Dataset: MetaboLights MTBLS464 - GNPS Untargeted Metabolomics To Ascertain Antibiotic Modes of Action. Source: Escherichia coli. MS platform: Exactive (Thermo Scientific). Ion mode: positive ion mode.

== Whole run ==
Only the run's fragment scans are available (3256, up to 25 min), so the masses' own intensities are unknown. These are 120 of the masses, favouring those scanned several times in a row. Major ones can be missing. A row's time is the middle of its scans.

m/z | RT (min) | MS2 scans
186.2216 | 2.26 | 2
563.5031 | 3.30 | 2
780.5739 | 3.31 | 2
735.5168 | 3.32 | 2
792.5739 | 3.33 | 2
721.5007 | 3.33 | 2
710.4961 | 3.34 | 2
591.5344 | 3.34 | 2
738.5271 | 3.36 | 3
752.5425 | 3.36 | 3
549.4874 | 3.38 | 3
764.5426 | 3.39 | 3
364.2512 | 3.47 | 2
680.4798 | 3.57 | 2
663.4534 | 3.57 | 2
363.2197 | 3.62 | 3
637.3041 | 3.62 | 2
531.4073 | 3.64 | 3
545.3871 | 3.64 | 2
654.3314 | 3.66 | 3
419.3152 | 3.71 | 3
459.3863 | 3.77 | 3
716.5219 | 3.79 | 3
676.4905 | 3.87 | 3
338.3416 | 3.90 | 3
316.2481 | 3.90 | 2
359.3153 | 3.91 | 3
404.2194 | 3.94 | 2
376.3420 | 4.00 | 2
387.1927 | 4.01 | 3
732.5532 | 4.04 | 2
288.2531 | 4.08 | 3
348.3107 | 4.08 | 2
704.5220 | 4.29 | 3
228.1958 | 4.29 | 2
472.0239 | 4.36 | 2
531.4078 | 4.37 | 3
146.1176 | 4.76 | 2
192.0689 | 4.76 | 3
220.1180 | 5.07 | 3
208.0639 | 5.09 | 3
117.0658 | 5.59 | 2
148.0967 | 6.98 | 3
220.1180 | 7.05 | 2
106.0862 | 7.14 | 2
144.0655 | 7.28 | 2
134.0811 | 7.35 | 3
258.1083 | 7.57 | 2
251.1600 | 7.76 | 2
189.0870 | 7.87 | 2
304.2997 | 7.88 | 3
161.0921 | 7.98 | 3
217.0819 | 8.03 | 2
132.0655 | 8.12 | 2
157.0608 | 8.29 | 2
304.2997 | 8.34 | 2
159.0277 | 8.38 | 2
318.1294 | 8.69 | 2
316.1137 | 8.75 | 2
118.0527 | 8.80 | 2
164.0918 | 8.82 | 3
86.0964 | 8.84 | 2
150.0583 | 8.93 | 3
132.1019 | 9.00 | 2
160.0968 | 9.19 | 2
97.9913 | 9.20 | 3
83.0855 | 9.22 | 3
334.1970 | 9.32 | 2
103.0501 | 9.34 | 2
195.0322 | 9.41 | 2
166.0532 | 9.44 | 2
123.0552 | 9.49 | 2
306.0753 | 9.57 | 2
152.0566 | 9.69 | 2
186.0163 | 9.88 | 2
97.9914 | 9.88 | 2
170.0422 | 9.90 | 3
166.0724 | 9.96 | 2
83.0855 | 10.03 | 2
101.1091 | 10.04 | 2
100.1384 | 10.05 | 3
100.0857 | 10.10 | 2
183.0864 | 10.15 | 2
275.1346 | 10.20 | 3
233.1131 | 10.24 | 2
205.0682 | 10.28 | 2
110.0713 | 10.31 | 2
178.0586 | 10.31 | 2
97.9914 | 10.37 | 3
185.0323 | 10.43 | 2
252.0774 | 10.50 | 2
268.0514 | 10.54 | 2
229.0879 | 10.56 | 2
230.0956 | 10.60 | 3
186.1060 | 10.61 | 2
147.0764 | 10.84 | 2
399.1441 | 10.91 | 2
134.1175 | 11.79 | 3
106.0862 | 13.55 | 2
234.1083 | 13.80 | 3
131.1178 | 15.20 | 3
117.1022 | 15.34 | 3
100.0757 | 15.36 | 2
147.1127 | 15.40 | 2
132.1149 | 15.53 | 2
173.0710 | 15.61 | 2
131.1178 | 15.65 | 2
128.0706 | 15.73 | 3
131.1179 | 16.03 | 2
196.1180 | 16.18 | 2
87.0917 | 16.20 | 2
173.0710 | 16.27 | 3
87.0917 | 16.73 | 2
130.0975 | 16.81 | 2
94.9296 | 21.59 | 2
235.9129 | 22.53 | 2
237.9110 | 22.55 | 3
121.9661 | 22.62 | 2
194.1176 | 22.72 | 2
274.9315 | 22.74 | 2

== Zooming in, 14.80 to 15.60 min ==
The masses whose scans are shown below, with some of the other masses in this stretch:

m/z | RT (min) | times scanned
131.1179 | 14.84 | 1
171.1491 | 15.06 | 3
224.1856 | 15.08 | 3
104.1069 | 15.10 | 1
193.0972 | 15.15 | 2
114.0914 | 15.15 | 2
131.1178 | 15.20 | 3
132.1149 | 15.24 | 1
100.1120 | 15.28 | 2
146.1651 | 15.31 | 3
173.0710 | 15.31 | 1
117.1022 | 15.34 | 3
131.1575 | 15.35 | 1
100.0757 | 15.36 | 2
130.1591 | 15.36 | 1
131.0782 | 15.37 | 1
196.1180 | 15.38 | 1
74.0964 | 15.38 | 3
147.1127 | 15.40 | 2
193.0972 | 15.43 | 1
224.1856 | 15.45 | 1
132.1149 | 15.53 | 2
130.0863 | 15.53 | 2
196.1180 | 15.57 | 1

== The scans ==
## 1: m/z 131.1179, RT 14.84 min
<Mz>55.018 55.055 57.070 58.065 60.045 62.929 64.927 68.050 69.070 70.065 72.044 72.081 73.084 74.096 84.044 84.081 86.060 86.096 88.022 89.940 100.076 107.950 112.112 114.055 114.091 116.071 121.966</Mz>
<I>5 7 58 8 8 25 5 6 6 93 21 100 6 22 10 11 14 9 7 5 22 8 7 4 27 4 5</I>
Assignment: Composition C6H15N2O+; not identified further. This ion alone may not settle the call.
Peaks:
114.091: C6H12NO+ (loss of NH3)
100.076: C5H10NO+ (loss of CH5N)
86.096: C5H12N+ (loss of CH3NO)
86.060: C4H8NO+ (loss of C2H7N)
84.081: C5H10N+ (loss of CH5NO)
74.096: C4H12N+ (loss of C2H3NO)
72.081: C4H10N+ (loss of C2H5NO)
72.044: C3H6NO+ (loss of C3H9N)
70.065: C4H8N+ (loss of C2H7NO)
69.070: C5H9+ (loss of CH6N2O)
68.050: C4H6N+
60.045: C2H6NO+ (loss of C4H9N)
58.065: C3H8N+ (loss of C3H7NO)
57.070: C4H9+ (loss of C2H6N2O)
55.055: C4H7+ (loss of C2H8N2O)
55.018: C3H3O+

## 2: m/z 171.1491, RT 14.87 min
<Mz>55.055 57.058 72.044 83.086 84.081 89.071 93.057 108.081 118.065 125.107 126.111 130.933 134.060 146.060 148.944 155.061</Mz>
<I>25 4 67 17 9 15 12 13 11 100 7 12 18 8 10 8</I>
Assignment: C9H19N2O+; most likely C9H18N2O as [M+H]+. No structure assigned.
Peaks:
125.107: C7H13N2+ (loss of C2H6O)
108.081: C7H10N+
93.057: C6H7N+•
89.071: C3H9N2O+ (loss of C6H10)
84.081: C5H10N+ (loss of C4H9NO)
83.086: C6H11+ (loss of C3H8N2O)
72.044: C3H6NO+ (loss of C6H13N)
55.055: C4H7+ (loss of C5H12N2O)

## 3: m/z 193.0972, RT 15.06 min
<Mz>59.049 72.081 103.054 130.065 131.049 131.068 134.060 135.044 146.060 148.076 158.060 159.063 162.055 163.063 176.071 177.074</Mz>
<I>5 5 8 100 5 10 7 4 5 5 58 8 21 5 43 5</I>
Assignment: Composition C10H13N2O2+; not identified further. Likely class: Indoles and derivatives.
Peaks:
176.071: C10H10NO2+ (loss of NH3)
162.055: C9H8NO2+ (loss of CH5N)
158.060: C10H8NO+ (loss of H2O + NH3)
148.076: C9H10NO+ (loss of CH3NO)
146.060: C9H8NO+ (loss of CH5NO)
135.044: C8H7O2+ (loss of C2H6N2)
134.060: C8H8NO+ (loss of C2H5NO)
131.049: C9H7O+ (loss of CH6N2O)
130.065: C9H8N+ (loss of CH5NO2)
103.054: C8H7+ (loss of C2H6N2O2)
72.081: C4H10N+ (loss of C6H3NO2)
59.049: C3H7O+ (loss of C7H6N2O)

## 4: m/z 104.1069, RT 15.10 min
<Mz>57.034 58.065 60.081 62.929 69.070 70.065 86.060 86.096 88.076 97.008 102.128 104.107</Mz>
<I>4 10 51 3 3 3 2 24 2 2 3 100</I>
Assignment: Composition C5H14NO+; not identified further.
Peaks:
104.107: C5H14NO+ precursor
88.076: C4H10NO+ (loss of CH4)
86.096: C5H12N+ (loss of H2O)
70.065: C4H8N+
69.070: C5H9+ (loss of H2O + NH3)
60.081: C3H10N+ (loss of C2H4O)
58.065: C3H8N+ (loss of C2H6O)
57.034: C3H5O+

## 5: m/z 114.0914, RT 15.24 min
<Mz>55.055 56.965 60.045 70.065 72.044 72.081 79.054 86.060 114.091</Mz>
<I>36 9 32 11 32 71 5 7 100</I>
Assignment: Composition C6H12NO+; not identified further.
Peaks:
114.091: C6H12NO+ precursor
86.060: C4H8NO+ (loss of C2H4)
79.054: C6H7+ (loss of H2O + NH3)
72.081: C4H10N+ (loss of C2H2O)
72.044: C3H6NO+ (loss of C3H6)
70.065: C4H8N+ (loss of C2H4O)
60.045: C2H6NO+ (loss of C4H6)
55.055: C4H7+ (loss of C2H5NO)

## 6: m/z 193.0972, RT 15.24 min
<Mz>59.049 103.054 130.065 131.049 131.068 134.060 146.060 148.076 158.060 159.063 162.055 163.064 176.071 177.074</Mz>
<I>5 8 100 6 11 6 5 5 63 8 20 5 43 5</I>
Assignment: Composition C10H13N2O2+; not identified further. Likely class: Indoles and derivatives.
Peaks:
176.071: C10H10NO2+ (loss of NH3)
162.055: C9H8NO2+ (loss of CH5N)
158.060: C10H8NO+ (loss of H2O + NH3)
148.076: C9H10NO+ (loss of CH3NO)
146.060: C9H8NO+ (loss of CH5NO)
134.060: C8H8NO+ (loss of C2H5NO)
131.049: C9H7O+ (loss of CH6N2O)
130.065: C9H8N+ (loss of CH5NO2)
103.054: C8H7+ (loss of C2H6N2O2)
59.049: C3H7O+ (loss of C7H6N2O)

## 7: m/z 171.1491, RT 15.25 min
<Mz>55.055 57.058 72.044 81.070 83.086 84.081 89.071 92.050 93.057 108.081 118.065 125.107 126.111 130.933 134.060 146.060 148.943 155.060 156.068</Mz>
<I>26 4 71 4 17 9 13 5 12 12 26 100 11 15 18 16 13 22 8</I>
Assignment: C9H19N2O+; most likely C9H18N2O as [M+H]+. No structure assigned.
Peaks:
125.107: C7H13N2+ (loss of C2H6O)
108.081: C7H10N+
93.057: C6H7N+•
92.050: C6H6N+
89.071: C3H9N2O+ (loss of C6H10)
84.081: C5H10N+ (loss of C4H9NO)
83.086: C6H11+ (loss of C3H8N2O)
81.070: C6H9+ (loss of C3H10N2O)
72.044: C3H6NO+ (loss of C6H13N)
55.055: C4H7+ (loss of C5H12N2O)

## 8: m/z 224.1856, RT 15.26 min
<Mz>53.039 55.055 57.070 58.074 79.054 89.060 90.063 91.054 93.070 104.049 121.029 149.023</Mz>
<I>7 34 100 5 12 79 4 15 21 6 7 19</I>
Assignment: Triethylene glycol monobutyl ether, CCCCOCCOCCOCCO; C10H22O4, [M+NH4]+. No standard was run.
Possible structures for C10H22O4 [M+NH4]+ (probability):
97% Triethylene glycol monobutyl ether, CCCCOCCOCCOCCO
3% something else
Peaks:
93.070: C7H9+
91.054: C7H7+
89.060: C4H9O2+
79.054: C6H7+
57.070: C4H9+
55.055: C4H7+
53.039: C4H5+

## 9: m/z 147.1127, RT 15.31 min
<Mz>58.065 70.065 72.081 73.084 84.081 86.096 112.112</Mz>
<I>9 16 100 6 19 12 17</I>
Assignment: Composition C6H15N2O2+; not identified further.
Peaks:
86.096: C5H12N+ (loss of CH3NO2)
84.081: C5H10N+ (loss of CH5NO2)
72.081: C4H10N+ (loss of C2H5NO2)
70.065: C4H8N+ (loss of C2H7NO2)
58.065: C3H8N+ (loss of C3H7NO2)

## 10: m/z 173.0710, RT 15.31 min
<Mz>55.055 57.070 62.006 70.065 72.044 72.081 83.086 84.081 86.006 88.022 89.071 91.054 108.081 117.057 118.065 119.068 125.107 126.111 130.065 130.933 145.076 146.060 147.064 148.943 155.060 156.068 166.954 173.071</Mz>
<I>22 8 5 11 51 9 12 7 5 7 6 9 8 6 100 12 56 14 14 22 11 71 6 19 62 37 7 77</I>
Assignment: Composition C10H9N2O+; not identified further.
Peaks:
173.071: C10H9N2O+ precursor
156.068: C10H8N2+•
155.060: C10H7N2+ (loss of H2O)
146.060: C9H8NO+ (loss of HCN)
145.076: C9H9N2+ (loss of CO)
130.065: C9H8N+ (loss of HNCO)
118.065: C8H8N+ (loss of C2HNO)
91.054: C7H7+ (loss of C3H2N2O)

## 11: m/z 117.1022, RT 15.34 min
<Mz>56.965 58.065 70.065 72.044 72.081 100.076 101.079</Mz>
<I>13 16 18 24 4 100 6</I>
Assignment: Composition C5H13N2O+; not identified further.
Possible structures for C5H12N2O [M+H]+ (probability):
10% N-monoacetylalkane-alpha,omega-diamine, CC(=O)NCCCN
90% something else
Peaks:
100.076: C5H10NO+ (loss of NH3)
72.081: C4H10N+ (loss of CH3NO)
72.044: C3H6NO+ (loss of C2H7N)
70.065: C4H8N+ (loss of CH5NO)
58.065: C3H8N+ (loss of C2H5NO)

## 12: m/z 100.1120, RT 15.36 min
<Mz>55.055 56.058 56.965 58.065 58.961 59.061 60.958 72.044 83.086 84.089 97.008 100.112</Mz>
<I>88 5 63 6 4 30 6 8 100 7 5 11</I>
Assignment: Composition C6H14N+; not identified further. Likely class: Organonitrogen compounds.
Peaks:
100.112: C6H14N+ precursor
83.086: C6H11+ (loss of NH3)
58.065: C3H8N+ (loss of C3H6)
55.055: C4H7+ (loss of C2H7N)

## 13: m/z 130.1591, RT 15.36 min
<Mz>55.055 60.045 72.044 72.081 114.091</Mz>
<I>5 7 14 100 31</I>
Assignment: Composition C8H20N+; not identified further.
Peaks:
72.081: C4H10N+ (loss of C4H10)
55.055: C4H7+

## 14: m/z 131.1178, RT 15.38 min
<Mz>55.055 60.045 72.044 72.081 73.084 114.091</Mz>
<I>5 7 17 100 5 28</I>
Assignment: Neutral formula C6H14N2O ([M+H]+); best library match N-acetylputrescine, SMILES CC(=O)NCCCCN.
Peaks:
114.091: C6H12NO+ (loss of NH3)
72.081: C4H10N+ (loss of C2H5NO)
72.044: C3H6NO+ (loss of C3H9N)
60.045: C2H6NO+ (loss of C4H9N)
55.055: C4H7+ (loss of C2H8N2O)

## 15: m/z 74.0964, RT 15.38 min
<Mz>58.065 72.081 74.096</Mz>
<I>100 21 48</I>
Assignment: C4H12N+; most likely C4H11N as [M+H]+. No structure assigned. Likely class: Organonitrogen compounds.
Possible structures for C4H11N [M+H]+ (probability):
27% N,N-Dimethylethylamine, CCN(C)C
17% Diethylamine, CCNCC
56% something else
Peaks:
74.096: C4H12N+ precursor
58.065: C3H8N+ (loss of CH4)

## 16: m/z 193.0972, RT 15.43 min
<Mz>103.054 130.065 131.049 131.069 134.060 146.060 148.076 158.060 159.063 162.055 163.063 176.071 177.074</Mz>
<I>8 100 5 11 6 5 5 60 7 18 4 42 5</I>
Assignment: Composition C10H13N2O2+; not identified further.
Peaks:
176.071: C10H10NO2+ (loss of NH3)
162.055: C9H8NO2+ (loss of CH5N)
158.060: C10H8NO+ (loss of H2O + NH3)
148.076: C9H10NO+ (loss of CH3NO)
146.060: C9H8NO+ (loss of CH5NO)
134.060: C8H8NO+ (loss of C2H5NO)
131.049: C9H7O+ (loss of CH6N2O)
130.065: C9H8N+ (loss of CH5NO2)
103.054: C8H7+ (loss of C2H6N2O2)

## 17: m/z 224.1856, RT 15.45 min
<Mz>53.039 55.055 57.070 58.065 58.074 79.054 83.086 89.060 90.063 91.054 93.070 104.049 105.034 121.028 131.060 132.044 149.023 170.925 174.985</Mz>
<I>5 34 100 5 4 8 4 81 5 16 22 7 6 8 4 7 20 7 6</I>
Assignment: Triethylene glycol monobutyl ether, CCCCOCCOCCOCCO; C10H22O4, [M+NH4]+. No standard was run.
Possible structures for C10H22O4 [M+NH4]+ (probability):
97% Triethylene glycol monobutyl ether, CCCCOCCOCCOCCO
3% something else
Peaks:
93.070: C7H9+
91.054: C7H7+
89.060: C4H9O2+
83.086: C6H11+
79.054: C6H7+
57.070: C4H9+
55.055: C4H7+
53.039: C4H5+

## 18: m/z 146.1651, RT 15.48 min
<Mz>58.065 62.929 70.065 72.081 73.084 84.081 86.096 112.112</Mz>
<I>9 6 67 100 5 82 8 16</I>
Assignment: [M+H]+ of C7H19N3; probably spermidine, NCCCCNCCCN or a near isomer.
Possible structures for C7H19N3 [M+H]+ (probability):
43% spermidine, NCCCCNCCCN
57% something else
Peaks:
86.096: C5H12N+ (loss of C2H8N2)
72.081: C4H10N+ (loss of C3H10N2)
70.065: C4H8N+
58.065: C3H8N+ (loss of C4H12N2)

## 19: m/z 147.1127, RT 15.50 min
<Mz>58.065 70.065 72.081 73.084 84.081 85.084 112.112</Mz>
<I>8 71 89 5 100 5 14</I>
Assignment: Composition C6H15N2O2+; not identified further.
Peaks:
84.081: C5H10N+ (loss of CH5NO2)
72.081: C4H10N+ (loss of C2H5NO2)
70.065: C4H8N+ (loss of C2H7NO2)
58.065: C3H8N+ (loss of C3H7NO2)

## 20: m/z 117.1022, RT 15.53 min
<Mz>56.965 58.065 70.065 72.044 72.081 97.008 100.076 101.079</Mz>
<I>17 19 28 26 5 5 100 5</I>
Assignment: Composition C5H13N2O+; not identified further.
Possible structures for C5H12N2O [M+H]+ (probability):
10% N-monoacetylalkane-alpha,omega-diamine, CC(=O)NCCCN
90% something else
Peaks:
100.076: C5H10NO+ (loss of NH3)
72.081: C4H10N+ (loss of CH3NO)
72.044: C3H6NO+ (loss of C2H7N)
70.065: C4H8N+ (loss of CH5NO)
58.065: C3H8N+ (loss of C2H5NO)

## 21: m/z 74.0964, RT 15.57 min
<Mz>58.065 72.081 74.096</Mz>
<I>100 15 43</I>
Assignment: C4H12N+; most likely C4H11N as [M+H]+. No structure assigned. Likely class: Organonitrogen compounds.
Possible structures for C4H11N [M+H]+ (probability):
27% N,N-Dimethylethylamine, CCN(C)C
17% Diethylamine, CCNCC
56% something else
Peaks:
74.096: C4H12N+ precursor
58.065: C3H8N+ (loss of CH4)

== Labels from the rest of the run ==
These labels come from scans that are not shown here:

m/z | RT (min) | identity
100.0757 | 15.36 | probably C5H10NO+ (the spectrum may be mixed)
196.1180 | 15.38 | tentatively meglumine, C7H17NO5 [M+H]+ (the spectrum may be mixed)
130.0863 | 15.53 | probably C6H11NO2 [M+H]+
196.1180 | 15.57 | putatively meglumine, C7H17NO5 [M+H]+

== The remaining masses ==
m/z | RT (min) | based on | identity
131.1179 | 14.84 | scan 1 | probably C6H15N2O+
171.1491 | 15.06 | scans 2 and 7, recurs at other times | probably C9H18N2O [M+H]+ (perhaps background, or a peak's tail)
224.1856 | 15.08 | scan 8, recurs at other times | Triethylene glycol monobutyl ether, C10H22O4 [M+NH4]+, usually a lab contaminant (perhaps background, or a peak's tail)
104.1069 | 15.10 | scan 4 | C5H14NO+
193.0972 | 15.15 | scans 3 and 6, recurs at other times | C10H13N2O2+ (perhaps background, or a peak's tail)
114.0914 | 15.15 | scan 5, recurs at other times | C6H12NO+ (perhaps background, or a peak's tail)
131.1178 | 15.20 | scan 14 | putatively N-acetylputrescine, C6H14N2O [M+H]+
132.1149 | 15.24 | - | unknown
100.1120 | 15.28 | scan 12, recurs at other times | C6H14N+ (perhaps background, or a peak's tail)
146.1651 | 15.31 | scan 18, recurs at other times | likely spermidine or an isomer, C7H19N3 [M+H]+ (perhaps background, or a peak's tail)
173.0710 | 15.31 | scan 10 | C10H9N2O+
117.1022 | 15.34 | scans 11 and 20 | C5H13N2O+
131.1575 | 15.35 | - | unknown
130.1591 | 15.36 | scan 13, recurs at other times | C8H20N+ (perhaps background, or a peak's tail)
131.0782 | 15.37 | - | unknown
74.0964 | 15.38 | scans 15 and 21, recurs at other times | probably C4H11N [M+H]+ (perhaps background, or a peak's tail)
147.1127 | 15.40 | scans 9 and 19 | C6H15N2O2+
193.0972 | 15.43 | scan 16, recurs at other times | C10H13N2O2+ (perhaps background, or a peak's tail)
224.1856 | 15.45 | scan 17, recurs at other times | Triethylene glycol monobutyl ether, C10H22O4 [M+NH4]+, usually a lab contaminant (perhaps background, or a peak's tail)
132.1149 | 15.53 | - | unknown